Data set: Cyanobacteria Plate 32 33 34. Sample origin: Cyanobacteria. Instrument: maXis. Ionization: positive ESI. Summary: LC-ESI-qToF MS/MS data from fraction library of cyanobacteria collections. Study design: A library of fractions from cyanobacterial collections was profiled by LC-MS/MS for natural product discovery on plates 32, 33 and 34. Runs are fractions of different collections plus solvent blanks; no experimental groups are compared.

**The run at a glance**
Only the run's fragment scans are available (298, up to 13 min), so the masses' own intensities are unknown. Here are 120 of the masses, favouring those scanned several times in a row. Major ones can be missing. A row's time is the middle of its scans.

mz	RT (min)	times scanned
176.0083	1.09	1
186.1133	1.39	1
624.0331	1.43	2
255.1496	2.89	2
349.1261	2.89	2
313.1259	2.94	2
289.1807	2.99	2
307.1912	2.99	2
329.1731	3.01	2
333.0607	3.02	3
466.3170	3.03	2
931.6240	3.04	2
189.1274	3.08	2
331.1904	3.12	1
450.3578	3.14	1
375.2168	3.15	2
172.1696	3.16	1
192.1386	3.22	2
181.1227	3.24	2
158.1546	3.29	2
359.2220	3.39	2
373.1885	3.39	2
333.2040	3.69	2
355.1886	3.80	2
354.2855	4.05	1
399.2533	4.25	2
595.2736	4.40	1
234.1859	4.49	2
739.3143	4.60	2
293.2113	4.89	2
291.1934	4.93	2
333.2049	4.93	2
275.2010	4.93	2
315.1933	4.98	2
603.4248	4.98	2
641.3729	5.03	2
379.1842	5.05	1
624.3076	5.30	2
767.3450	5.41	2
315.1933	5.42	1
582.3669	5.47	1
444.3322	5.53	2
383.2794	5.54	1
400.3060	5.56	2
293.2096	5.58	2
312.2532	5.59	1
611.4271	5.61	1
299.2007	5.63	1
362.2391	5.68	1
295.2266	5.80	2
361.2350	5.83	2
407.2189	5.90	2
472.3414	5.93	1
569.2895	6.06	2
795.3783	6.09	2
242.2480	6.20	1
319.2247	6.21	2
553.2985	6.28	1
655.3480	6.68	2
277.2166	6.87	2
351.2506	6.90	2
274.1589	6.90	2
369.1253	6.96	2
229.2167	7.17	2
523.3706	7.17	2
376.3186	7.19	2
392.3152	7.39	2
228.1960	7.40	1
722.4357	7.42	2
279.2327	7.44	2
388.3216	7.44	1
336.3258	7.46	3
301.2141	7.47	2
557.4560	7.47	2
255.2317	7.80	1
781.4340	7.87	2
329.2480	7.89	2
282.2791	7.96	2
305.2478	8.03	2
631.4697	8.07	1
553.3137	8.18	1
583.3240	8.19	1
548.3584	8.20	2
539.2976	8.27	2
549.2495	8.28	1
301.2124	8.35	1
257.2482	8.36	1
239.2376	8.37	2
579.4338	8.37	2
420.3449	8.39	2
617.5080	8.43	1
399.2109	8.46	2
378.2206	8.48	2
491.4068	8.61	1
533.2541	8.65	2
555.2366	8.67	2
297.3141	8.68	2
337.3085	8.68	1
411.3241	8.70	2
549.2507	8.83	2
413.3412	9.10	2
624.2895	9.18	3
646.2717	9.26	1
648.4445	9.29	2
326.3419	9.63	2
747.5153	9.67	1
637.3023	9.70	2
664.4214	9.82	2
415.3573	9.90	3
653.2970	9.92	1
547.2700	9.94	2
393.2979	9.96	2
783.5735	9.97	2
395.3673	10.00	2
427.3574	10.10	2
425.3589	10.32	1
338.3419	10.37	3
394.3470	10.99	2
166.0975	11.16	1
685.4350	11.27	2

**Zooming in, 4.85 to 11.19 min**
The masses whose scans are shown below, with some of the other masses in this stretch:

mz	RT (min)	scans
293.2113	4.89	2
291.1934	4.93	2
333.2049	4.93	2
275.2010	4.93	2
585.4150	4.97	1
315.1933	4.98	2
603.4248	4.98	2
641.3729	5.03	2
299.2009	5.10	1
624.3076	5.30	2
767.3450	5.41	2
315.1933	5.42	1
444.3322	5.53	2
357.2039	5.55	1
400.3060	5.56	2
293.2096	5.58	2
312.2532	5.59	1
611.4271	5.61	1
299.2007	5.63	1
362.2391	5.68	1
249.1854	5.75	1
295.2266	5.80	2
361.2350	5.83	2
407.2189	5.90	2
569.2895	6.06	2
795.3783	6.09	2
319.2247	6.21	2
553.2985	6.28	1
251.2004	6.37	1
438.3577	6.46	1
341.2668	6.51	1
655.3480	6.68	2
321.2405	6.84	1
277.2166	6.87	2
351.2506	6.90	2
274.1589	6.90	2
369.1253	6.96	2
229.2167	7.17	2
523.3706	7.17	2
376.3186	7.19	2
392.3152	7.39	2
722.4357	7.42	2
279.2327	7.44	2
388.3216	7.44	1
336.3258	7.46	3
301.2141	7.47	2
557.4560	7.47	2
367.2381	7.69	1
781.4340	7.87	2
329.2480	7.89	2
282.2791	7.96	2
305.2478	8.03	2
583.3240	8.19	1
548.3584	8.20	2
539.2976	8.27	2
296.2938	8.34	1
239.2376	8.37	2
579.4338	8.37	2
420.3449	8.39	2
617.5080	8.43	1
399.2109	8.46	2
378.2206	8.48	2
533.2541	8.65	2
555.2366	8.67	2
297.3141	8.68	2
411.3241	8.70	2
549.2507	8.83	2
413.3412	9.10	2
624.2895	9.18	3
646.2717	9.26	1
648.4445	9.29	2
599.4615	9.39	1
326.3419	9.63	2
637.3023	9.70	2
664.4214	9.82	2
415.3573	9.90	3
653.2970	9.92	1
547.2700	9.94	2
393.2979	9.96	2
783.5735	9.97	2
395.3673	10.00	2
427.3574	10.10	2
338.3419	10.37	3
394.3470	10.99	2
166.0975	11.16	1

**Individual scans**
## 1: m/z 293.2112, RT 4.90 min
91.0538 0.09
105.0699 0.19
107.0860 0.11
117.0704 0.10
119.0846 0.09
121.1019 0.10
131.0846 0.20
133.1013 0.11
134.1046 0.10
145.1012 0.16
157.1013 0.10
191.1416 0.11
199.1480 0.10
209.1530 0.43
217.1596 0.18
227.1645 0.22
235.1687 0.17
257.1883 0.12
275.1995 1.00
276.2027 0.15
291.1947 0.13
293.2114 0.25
Ion formula C18H29O3+; adduct and structure open.
Peak assignments:
- 91.0538: C7H7+
- 105.0699: C8H9+
- 107.0860: C8H11+
- 117.0704: C9H9+
- 119.0846: C9H11+
- 121.1019: C9H13+
- 131.0846: C10H11+
- 133.1013: C10H13+
- 145.1012: C11H13+
- 157.1013: C12H13+
- 191.1416: C13H19O+
- 199.1480: C15H19+
- 209.1530: C13H21O2+ (C5H8O lost)
- 217.1596: C15H21O+ (C3H8O2 lost)
- 227.1645: C13H23O3+ (C5H6 lost)
- 235.1687: C15H23O2+ (C3H6O lost)
- 257.1883: C18H25O+ (2 H2O lost)
- 275.1995: C18H27O2+ (H2O lost)
- 293.2114: precursor

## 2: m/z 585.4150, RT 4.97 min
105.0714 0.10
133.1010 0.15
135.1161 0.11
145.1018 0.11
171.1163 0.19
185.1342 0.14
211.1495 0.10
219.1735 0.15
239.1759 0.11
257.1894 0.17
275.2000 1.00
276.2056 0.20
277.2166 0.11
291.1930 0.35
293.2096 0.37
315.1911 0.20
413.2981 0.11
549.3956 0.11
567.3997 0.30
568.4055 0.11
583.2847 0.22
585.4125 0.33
Ion formula C36H57O6+; adduct and structure open.
Peak assignments:
- 133.1010: C10H13+
- 135.1161: C10H15+
- 145.1018: C11H13+
- 171.1163: C13H15+
- 211.1495: C16H19+
- 219.1735: C15H23O+
- 257.1894: C18H25O+
- 275.2000: C18H27O2+
- 277.2166: C18H29O2+
- 293.2096: C18H29O3+
- 549.3956: C36H53O4+ (2 H2O lost)
- 585.4125: precursor

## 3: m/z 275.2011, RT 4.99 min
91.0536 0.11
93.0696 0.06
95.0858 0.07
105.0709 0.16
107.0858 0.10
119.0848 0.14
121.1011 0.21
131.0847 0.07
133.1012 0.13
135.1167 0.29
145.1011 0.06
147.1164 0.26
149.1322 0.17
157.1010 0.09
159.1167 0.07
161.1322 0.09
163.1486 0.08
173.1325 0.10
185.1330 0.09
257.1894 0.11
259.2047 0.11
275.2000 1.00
Ion formula C18H27O2+; adduct and structure open.
Peak assignments:
- 91.0536: C7H7+
- 93.0696: C7H9+
- 95.0858: C7H11+
- 105.0709: C8H9+
- 107.0858: C8H11+
- 119.0848: C9H11+
- 121.1011: C9H13+
- 131.0847: C10H11+
- 133.1012: C10H13+
- 135.1167: C10H15+
- 145.1011: C11H13+
- 147.1164: C11H15+
- 149.1322: C11H17+
- 157.1010: C12H13+
- 159.1167: C12H15+
- 161.1322: C12H17+
- 163.1486: C12H19+
- 173.1325: C13H17+
- 185.1330: C14H17+ (C4H10O2 lost)
- 257.1894: C18H25O+ (H2O lost)
- 275.2000: precursor

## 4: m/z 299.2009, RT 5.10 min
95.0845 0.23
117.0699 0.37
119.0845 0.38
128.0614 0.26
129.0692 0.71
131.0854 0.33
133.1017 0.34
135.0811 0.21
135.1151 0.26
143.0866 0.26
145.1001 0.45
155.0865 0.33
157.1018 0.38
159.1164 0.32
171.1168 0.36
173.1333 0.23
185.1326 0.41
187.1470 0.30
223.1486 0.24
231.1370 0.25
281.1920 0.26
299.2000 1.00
Ion formula C20H27O2+; adduct and structure open.
Peak assignments:
- 95.0845: C7H11+
- 117.0699: C9H9+
- 119.0845: C9H11+
- 128.0614: C10H8+•
- 129.0692: C10H9+
- 131.0854: C10H11+
- 133.1017: C10H13+
- 135.0811: C9H11O+
- 145.1001: C11H13+
- 155.0865: C12H11+
- 157.1018: C12H13+
- 159.1164: C12H15+
- 171.1168: C13H15+
- 173.1333: C13H17+
- 185.1326: C14H17+
- 187.1470: C14H19+
- 223.1486: C17H19+ (C3H8O2 lost)
- 231.1370: C15H19O2+ (C5H8 lost)
- 299.2000: precursor

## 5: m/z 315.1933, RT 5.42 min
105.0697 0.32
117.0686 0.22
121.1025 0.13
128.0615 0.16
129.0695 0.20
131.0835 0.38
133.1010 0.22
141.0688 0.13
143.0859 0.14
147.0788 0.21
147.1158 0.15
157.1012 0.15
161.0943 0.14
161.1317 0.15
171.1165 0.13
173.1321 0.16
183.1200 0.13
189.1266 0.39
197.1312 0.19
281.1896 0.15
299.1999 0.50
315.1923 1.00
By mass alone: 173.1321 C13H17+, 171.1165 C13H15+, 161.1317 C12H17+, 157.1012 C12H13+, 133.1010 C10H13+, 129.0695 C10H9+, 105.0697 C8H9+. Candidate ion formulas, none certain: C18H28NaO3+ 0.11.

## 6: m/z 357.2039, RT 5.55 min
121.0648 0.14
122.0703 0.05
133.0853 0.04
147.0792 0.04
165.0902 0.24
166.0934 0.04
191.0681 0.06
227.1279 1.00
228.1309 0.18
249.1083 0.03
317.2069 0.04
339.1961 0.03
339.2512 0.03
Likely formula C20H30O4 ([M+Na]+, ion C20H30NaO4+). This scan alone may not settle the call.
Peak assignments:
- 121.0648: C8H9O+
- 165.0902: C10H13O2+
- 191.0681: C9H12NaO3+
- 227.1279: C12H19O4+

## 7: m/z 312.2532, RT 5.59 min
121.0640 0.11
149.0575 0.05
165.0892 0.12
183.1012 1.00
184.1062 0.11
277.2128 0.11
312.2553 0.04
[M+NH4]+ of C18H30O3, probably NP-40, CC(C)(C)CC(C)(C)c1ccc(OCCOCCO)cc1.
Peak assignments:
- 121.0640: C8H9O+
- 183.1012: C10H15O3+ (piece *c1ccc(OCCOCCO)cc1)
- 312.2553: precursor
Structure candidates for C18H30O3 [M+NH4]+, most likely first:
- 74% NP-40, CC(C)(C)CC(C)(C)c1ccc(OCCOCCO)cc1
- 26% none of these

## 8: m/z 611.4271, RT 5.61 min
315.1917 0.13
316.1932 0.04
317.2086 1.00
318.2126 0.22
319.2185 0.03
Comes out with scan 7, and together they fit one molecule, C18H30O3, as [M+NH4]+ there and [2M+Na]+ here. So this ion is probably C36H60NaO6+.
Peak assignments:
- 315.1917: C18H28NaO3+
- 317.2086: C18H30NaO3+

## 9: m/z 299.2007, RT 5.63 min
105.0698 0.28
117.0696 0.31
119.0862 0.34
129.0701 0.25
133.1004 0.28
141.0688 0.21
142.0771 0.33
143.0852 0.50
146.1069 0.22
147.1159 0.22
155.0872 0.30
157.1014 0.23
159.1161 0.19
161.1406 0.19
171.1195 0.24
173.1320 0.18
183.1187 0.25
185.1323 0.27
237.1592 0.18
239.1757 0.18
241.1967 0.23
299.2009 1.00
Ion formula C20H27O2+; adduct and structure open.
Peak assignments:
- 105.0698: C8H9+
- 117.0696: C9H9+
- 119.0862: C9H11+
- 129.0701: C10H9+
- 133.1004: C10H13+
- 141.0688: C11H9+
- 142.0771: C11H10+•
- 143.0852: C11H11+
- 147.1159: C11H15+
- 157.1014: C12H13+
- 159.1161: C12H15+
- 173.1320: C13H17+
- 185.1323: C14H17+
- 299.2009: precursor

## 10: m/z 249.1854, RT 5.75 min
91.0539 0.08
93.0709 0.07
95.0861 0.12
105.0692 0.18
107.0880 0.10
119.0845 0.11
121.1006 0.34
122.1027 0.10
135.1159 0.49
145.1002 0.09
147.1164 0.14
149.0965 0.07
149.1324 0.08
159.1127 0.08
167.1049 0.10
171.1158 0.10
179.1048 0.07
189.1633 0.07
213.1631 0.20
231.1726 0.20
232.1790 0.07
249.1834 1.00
Ion formula C16H25O2+; adduct and structure open.
Peak assignments:
- 91.0539: C7H7+
- 95.0861: C7H11+
- 105.0692: C8H9+
- 119.0845: C9H11+
- 121.1006: C9H13+
- 135.1159: C10H15+
- 145.1002: C11H13+
- 147.1164: C11H15+
- 149.0965: C10H13O+
- 149.1324: C11H17+
- 171.1158: C13H15+
- 189.1633: C14H21+ (C2H4O2 lost)
- 213.1631: C16H21+ (2 H2O lost)
- 231.1726: C16H23O+ (H2O lost)
- 249.1834: precursor

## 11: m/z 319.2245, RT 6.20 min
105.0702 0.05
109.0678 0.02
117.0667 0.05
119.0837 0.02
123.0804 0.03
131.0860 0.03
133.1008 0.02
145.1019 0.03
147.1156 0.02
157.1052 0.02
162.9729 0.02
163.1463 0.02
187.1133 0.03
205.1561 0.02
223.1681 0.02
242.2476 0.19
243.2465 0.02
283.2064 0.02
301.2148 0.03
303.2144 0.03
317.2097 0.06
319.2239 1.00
Ion formula probably C18H32NaO3+.

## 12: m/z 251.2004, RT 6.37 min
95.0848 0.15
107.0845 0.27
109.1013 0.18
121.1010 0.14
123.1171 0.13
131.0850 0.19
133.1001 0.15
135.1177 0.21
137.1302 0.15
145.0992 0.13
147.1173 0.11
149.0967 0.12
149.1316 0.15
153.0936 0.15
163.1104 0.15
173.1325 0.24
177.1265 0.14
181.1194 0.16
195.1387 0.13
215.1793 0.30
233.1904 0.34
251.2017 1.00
Tentatively the lipid FA 16:3 (C16H26O2, [M+H]+).
Peak assignments:
- 95.0848: C7H11+
- 107.0845: C8H11+
- 109.1013: C8H13+
- 121.1010: C9H13+
- 123.1171: C9H15+
- 131.0850: C10H11+
- 133.1001: C10H13+
- 135.1177: C10H15+
- 147.1173: C11H15+
- 149.0967: C10H13O+
- 149.1316: C11H17+
- 173.1325: C13H17+
- 177.1265: C12H17O+ (C4H10O lost)
- 195.1387: C12H19O2+ (C4H8 lost)
- 215.1793: C16H23+ (2 H2O lost)
- 233.1904: C16H25O+ (H2O lost)
- 251.2017: precursor

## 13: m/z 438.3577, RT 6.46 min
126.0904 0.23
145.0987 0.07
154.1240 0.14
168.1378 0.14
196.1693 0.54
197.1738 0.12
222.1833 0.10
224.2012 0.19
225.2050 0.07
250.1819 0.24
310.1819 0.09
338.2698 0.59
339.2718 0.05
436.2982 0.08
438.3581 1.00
Ion formula probably C26H48NO4+.
Peak assignments:
- 126.0904: C7H12NO+
- 168.1378: C10H18NO+
- 196.1693: C12H22NO+
- 224.2012: C14H26NO+
- 338.2698: C20H36NO3+
- 438.3581: precursor

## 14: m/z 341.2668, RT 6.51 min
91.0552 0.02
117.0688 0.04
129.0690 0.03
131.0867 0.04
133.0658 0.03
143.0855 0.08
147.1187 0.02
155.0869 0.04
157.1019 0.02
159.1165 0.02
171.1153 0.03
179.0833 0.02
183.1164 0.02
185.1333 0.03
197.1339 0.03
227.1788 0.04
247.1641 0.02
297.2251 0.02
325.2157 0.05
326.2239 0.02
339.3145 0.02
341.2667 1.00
By mass alone: 91.0552 C7H7+.

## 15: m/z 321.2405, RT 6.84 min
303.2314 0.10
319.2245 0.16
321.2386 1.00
Ion formula probably C18H34NaO3+. This scan alone may not settle the call.

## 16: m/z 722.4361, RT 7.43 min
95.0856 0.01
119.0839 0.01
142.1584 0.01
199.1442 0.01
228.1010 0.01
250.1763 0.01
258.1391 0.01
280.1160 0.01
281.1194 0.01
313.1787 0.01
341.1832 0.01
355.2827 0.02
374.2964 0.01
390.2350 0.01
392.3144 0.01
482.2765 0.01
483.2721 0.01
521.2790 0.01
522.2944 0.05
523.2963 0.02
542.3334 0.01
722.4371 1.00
By mass alone: 142.1584 C9H20N+, 95.0856 C7H11+.

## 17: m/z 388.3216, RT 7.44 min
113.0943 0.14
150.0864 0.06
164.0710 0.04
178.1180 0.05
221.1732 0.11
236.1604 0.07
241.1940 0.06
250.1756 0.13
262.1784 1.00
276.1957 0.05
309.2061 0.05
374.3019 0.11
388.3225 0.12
Ion formula probably C25H42NO2+.
Peak assignments:
- 241.1940: C18H25+
- 262.1784: C16H24NO2+
- 276.1957: C17H26NO2+
- 388.3225: precursor
Structure candidates for C25H41NO2 [M+H]+, most likely first:
- 10% 3,5-didecanoylpyridine, CCCCCCCCCC(=O)c1cncc(C(=O)CCCCCCCCC)c1
- 90% none of these

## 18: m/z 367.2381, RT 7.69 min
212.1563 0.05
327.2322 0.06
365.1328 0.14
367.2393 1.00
Ion formula probably C23H31N2O2+.

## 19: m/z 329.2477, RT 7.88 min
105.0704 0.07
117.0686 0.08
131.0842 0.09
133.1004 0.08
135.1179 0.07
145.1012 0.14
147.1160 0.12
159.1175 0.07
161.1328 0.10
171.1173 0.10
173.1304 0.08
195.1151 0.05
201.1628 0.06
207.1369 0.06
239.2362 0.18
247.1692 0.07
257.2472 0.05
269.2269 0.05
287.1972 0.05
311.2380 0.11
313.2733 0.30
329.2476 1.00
Ion formula C22H33O2+; adduct and structure open.
Peak assignments:
- 105.0704: C8H9+
- 133.1004: C10H13+
- 145.1012: C11H13+
- 147.1160: C11H15+
- 159.1175: C12H15+
- 161.1328: C12H17+
- 171.1173: C13H15+
- 201.1628: C15H21+
- 207.1369: C13H19O2+
- 247.1692: C16H23O2+ (C6H10 lost)
- 269.2269: C20H29+ (C2H4O2 lost)
- 311.2380: C22H31O+ (H2O lost)
- 329.2476: precursor

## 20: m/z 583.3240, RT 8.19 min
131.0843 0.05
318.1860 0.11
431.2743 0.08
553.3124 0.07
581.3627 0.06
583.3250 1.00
Ion formula probably C32H48NaO8+.

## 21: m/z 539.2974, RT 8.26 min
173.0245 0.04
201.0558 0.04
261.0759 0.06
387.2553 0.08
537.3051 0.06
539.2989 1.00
Ion formula probably C30H44NaO7+.
Peak assignments:
- 201.0558: C12H9O3+
- 261.0759: C14H13O5+
- 387.2553: C24H35O4+
- 539.2989: precursor

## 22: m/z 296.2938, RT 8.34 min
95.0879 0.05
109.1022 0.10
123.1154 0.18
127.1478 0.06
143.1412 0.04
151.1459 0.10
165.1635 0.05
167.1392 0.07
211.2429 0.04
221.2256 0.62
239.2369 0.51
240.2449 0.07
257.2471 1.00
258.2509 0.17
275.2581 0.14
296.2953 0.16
By mass alone: 127.1478 C9H19+, 109.1022 C8H13+.

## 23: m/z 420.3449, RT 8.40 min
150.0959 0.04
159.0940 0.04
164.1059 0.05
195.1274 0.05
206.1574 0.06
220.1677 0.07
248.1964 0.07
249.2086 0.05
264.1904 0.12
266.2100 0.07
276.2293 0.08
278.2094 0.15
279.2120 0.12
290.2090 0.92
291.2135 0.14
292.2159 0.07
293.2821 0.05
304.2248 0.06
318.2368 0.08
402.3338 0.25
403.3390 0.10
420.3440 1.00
Losses from the precursor: H2O to 402.3338. Candidate ion formulas, none certain: C21H46N3O5+ 0.47.

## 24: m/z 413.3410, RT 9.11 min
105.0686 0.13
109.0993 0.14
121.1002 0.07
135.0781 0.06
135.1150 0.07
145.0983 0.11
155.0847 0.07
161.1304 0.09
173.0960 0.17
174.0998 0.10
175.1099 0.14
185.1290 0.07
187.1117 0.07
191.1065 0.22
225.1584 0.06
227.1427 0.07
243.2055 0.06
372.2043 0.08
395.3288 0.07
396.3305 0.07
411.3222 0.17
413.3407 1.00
Ion formula C28H45O2+; adduct and structure open.

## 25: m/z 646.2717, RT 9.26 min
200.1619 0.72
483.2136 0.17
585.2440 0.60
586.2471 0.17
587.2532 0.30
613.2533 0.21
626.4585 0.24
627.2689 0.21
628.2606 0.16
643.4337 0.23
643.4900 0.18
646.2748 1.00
Losses from the precursor: H2O to 628.2606.

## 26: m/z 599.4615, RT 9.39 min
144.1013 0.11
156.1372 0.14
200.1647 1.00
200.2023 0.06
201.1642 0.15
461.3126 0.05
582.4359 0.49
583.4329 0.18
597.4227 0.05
Losses from the precursor: NH3 to 582.4359. Candidate ion formulas, none certain: C33H63N2O7+ 0.69. Under C33H63N2O7+: assigned product ions: 583.4329 C32H59N2O7+, 582.4359 C33H60NO7+, 201.1642 C15H21+, 200.1647 C11H22NO2+, 156.1372 C9H18NO+, 144.1013 C7H14NO2+.

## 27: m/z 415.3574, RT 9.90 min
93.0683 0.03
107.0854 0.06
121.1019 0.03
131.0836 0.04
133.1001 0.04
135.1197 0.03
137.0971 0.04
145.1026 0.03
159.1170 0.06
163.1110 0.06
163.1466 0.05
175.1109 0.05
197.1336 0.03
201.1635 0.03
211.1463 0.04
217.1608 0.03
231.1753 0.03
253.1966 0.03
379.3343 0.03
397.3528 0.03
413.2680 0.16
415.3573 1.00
Ion formula probably C28H47O2+.

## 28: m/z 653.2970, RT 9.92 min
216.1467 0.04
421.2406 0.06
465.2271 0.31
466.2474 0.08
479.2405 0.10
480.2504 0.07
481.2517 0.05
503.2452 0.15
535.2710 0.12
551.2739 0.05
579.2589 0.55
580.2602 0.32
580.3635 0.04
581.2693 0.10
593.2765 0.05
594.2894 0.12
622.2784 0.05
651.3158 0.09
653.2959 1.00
Likely formula C37H40N4O7 ([M+H]+, ion C37H41N4O7+).
Peak assignments:
- 421.2406: C28H29N4+
- 466.2474: C30H32N3O2+
- 479.2405: C29H35O6+
- 579.2589: C34H35N4O5+ (C3H6O2 lost)
- 580.2602: C35H36N2O6+•
- 593.2765: C35H37N4O5+ (C2H4O2 lost)
- 653.2959: precursor
Structure candidates for C37H40N4O7 [M+H]+, most likely first:
- 12% C=Cc1c2[nH]c(c1C)C=C1N=C(C(=C(O)C(=O)OC)C3=NC(=CC4=NC(=C2)C(C)=C4CC)C(C)=C3C(=O)OC)C(CCC(=O)OC)C1C
- 88% none of these

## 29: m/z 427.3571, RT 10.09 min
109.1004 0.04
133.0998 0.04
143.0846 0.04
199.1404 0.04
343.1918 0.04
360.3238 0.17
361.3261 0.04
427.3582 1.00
Ion formula probably C29H47O2+. This scan alone may not settle the call.

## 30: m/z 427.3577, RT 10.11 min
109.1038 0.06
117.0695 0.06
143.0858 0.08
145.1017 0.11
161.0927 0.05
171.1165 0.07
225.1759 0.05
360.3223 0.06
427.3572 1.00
Ion formula probably C29H47O2+.
Peak assignments:
- 117.0695: C9H9+
- 143.0858: C11H11+
- 145.1017: C11H13+
- 171.1165: C13H15+
- 427.3572: precursor
Structure candidates for C29H46O2 [M+H]+, most likely first:
- 13% C=C1C(O)CC(=CC=C2CCCC3(C)C2CCC3C(C)C=CC(C)C(C)(C)C)CC1O
- 7% CC(C)CCCC(C)C1CCC2C3CC=C4C(C)(CCC(O)C45CC5)C3CC(=O)C12C
- 5% C=C1C(=CC=C2CCCC3(C)C2CCC3C(C)C=CC(CC)C(C)C)CC(O)CC1O
- 5% C=C1C(=CC=C2CCCC3(C)C2CCC3C(C)C=CCCCC(C)C)CC(O)CC1O
- 70% none of these

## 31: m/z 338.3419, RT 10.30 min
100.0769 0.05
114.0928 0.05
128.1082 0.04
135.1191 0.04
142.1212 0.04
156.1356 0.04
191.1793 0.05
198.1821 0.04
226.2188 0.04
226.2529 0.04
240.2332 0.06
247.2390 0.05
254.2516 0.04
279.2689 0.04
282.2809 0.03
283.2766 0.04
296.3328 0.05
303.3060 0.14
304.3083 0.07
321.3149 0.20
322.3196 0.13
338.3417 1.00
Ion formula C22H44NO+; adduct and structure open. This scan alone may not settle the call.

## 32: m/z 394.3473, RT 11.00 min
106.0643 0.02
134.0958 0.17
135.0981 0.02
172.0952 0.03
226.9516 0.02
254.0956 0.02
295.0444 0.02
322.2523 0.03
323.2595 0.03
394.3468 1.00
[M+H]+ of C28H43N; best candidate, uncertain: DODPA, CC(C)(C)CC(C)(C)c1ccc(Nc2ccc(C(C)(C)CC(C)(C)C)cc2)cc1.
Peak assignments:
- 106.0643: C7H8N+
- 134.0958: C9H12N+
- 322.2523: C23H32N+ (C5H12 lost)
- 323.2595: C23H33N+•
- 394.3468: precursor
Structure candidates for C28H43N [M+H]+, most likely first:
- 68% DODPA, CC(C)(C)CC(C)(C)c1ccc(Nc2ccc(C(C)(C)CC(C)(C)C)cc2)cc1
- 12% CCCCCC(C)(C)c1ccc(Nc2ccc(C(C)(C)CCCCC)cc2)cc1
- 4% CCC(C)(C)C(C)(C)c1ccc(Nc2ccc(C(C)(C)C(C)(C)CC)cc2)cc1
- 16% none of these

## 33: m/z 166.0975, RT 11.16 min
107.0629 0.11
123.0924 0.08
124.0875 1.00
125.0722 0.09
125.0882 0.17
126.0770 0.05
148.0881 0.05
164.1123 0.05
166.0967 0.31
Likely formula C8H11N3O ([M+H]+, ion C8H12N3O+). This scan alone may not settle the call.
Peak assignments:
- 123.0924: C7H11N2+ (HNCO lost)
- 124.0875: C6H10N3+ (C2H2O lost)
- 166.0967: precursor
Structure candidates for C8H11N3O [M+H]+, most likely first:
- 15% N-(4,6-dimethylpyrimidin-2-yl)acetamide, CC(=O)Nc1nc(C)cc(C)n1
- 85% none of these

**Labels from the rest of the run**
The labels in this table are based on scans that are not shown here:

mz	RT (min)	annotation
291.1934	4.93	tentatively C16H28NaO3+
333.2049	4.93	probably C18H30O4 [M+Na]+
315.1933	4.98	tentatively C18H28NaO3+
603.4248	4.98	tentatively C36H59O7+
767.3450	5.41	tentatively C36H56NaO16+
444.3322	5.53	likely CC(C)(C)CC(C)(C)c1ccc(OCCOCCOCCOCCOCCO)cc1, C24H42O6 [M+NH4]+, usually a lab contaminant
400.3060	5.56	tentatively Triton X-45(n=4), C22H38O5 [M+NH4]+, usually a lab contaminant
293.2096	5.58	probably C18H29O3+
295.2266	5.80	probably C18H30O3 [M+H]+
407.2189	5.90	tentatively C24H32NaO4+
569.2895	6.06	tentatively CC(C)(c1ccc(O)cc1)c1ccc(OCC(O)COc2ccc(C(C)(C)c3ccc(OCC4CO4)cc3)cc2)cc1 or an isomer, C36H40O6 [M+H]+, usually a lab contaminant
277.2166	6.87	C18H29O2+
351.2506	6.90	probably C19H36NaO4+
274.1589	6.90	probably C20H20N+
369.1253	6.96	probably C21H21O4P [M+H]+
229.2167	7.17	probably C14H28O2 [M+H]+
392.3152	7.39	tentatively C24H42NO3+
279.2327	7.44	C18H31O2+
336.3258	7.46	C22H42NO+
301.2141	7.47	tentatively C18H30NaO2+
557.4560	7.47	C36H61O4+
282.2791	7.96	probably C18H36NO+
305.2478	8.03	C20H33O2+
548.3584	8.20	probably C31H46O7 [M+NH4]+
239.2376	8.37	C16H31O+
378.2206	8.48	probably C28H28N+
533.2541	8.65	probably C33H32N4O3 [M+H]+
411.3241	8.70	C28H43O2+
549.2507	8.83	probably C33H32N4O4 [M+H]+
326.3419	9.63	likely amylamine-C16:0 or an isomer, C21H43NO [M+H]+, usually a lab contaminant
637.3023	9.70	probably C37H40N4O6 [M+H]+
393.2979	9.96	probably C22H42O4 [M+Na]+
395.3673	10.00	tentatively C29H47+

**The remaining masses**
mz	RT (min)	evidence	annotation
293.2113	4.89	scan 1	C18H29O3+
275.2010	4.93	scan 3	C18H27O2+
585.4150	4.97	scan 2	C36H57O6+
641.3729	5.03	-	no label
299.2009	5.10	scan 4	C20H27O2+
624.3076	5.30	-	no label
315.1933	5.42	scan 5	no label
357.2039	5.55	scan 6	probably C20H30O4 [M+Na]+
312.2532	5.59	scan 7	likely NP-40, C18H30O3 [M+NH4]+, usually a lab contaminant
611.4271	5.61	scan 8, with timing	probably [2M+Na]+ of the molecule that gives 312.2532 (likely NP-40), usually a lab contaminant
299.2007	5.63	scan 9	C20H27O2+
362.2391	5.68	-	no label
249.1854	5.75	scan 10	C16H25O2+
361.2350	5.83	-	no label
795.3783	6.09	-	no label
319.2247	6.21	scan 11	tentatively C18H32NaO3+
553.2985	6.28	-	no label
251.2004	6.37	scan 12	tentatively FA 16:3, C16H26O2 [M+H]+
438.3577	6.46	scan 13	tentatively C26H48NO4+
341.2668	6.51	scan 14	no label
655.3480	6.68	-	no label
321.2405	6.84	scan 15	tentatively C18H34NaO3+
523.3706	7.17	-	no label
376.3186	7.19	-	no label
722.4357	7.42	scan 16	no label
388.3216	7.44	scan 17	tentatively C25H42NO2+
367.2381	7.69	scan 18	tentatively C23H31N2O2+
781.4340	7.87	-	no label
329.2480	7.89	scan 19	C22H33O2+
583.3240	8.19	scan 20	tentatively C32H48NaO8+
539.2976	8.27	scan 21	tentatively C30H44NaO7+
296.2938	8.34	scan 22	no label
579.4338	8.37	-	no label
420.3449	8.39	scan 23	no label
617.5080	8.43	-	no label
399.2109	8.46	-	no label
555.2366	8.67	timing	probably [M+Na]+ of the molecule that gives 533.2541 (C33H32N4O3)
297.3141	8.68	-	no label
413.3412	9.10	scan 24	probably C28H45O2+
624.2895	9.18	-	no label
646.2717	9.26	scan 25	no label
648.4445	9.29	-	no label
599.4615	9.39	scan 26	no label
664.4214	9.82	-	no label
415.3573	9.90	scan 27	tentatively C28H47O2+
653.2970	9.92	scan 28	probably C37H40N4O7 [M+H]+
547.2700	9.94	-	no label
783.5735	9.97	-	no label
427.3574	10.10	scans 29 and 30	tentatively C29H47O2+
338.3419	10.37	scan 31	probably C22H44NO+
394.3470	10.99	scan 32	tentatively DODPA, C28H43N [M+H]+, usually a lab contaminant
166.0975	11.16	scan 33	probably C8H11N3O [M+H]+

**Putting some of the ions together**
- At 5.59 min, 2 masses probably come from one molecule, likely NP-40 (C18H30O3), usually a lab contaminant: 312.2532 [M+NH4]+ and 611.4271 [2M+Na]+.
- At 8.65 min, 2 masses probably come from one molecule, C33H32N4O3: 533.2541 [M+H]+ and 555.2366 [M+Na]+.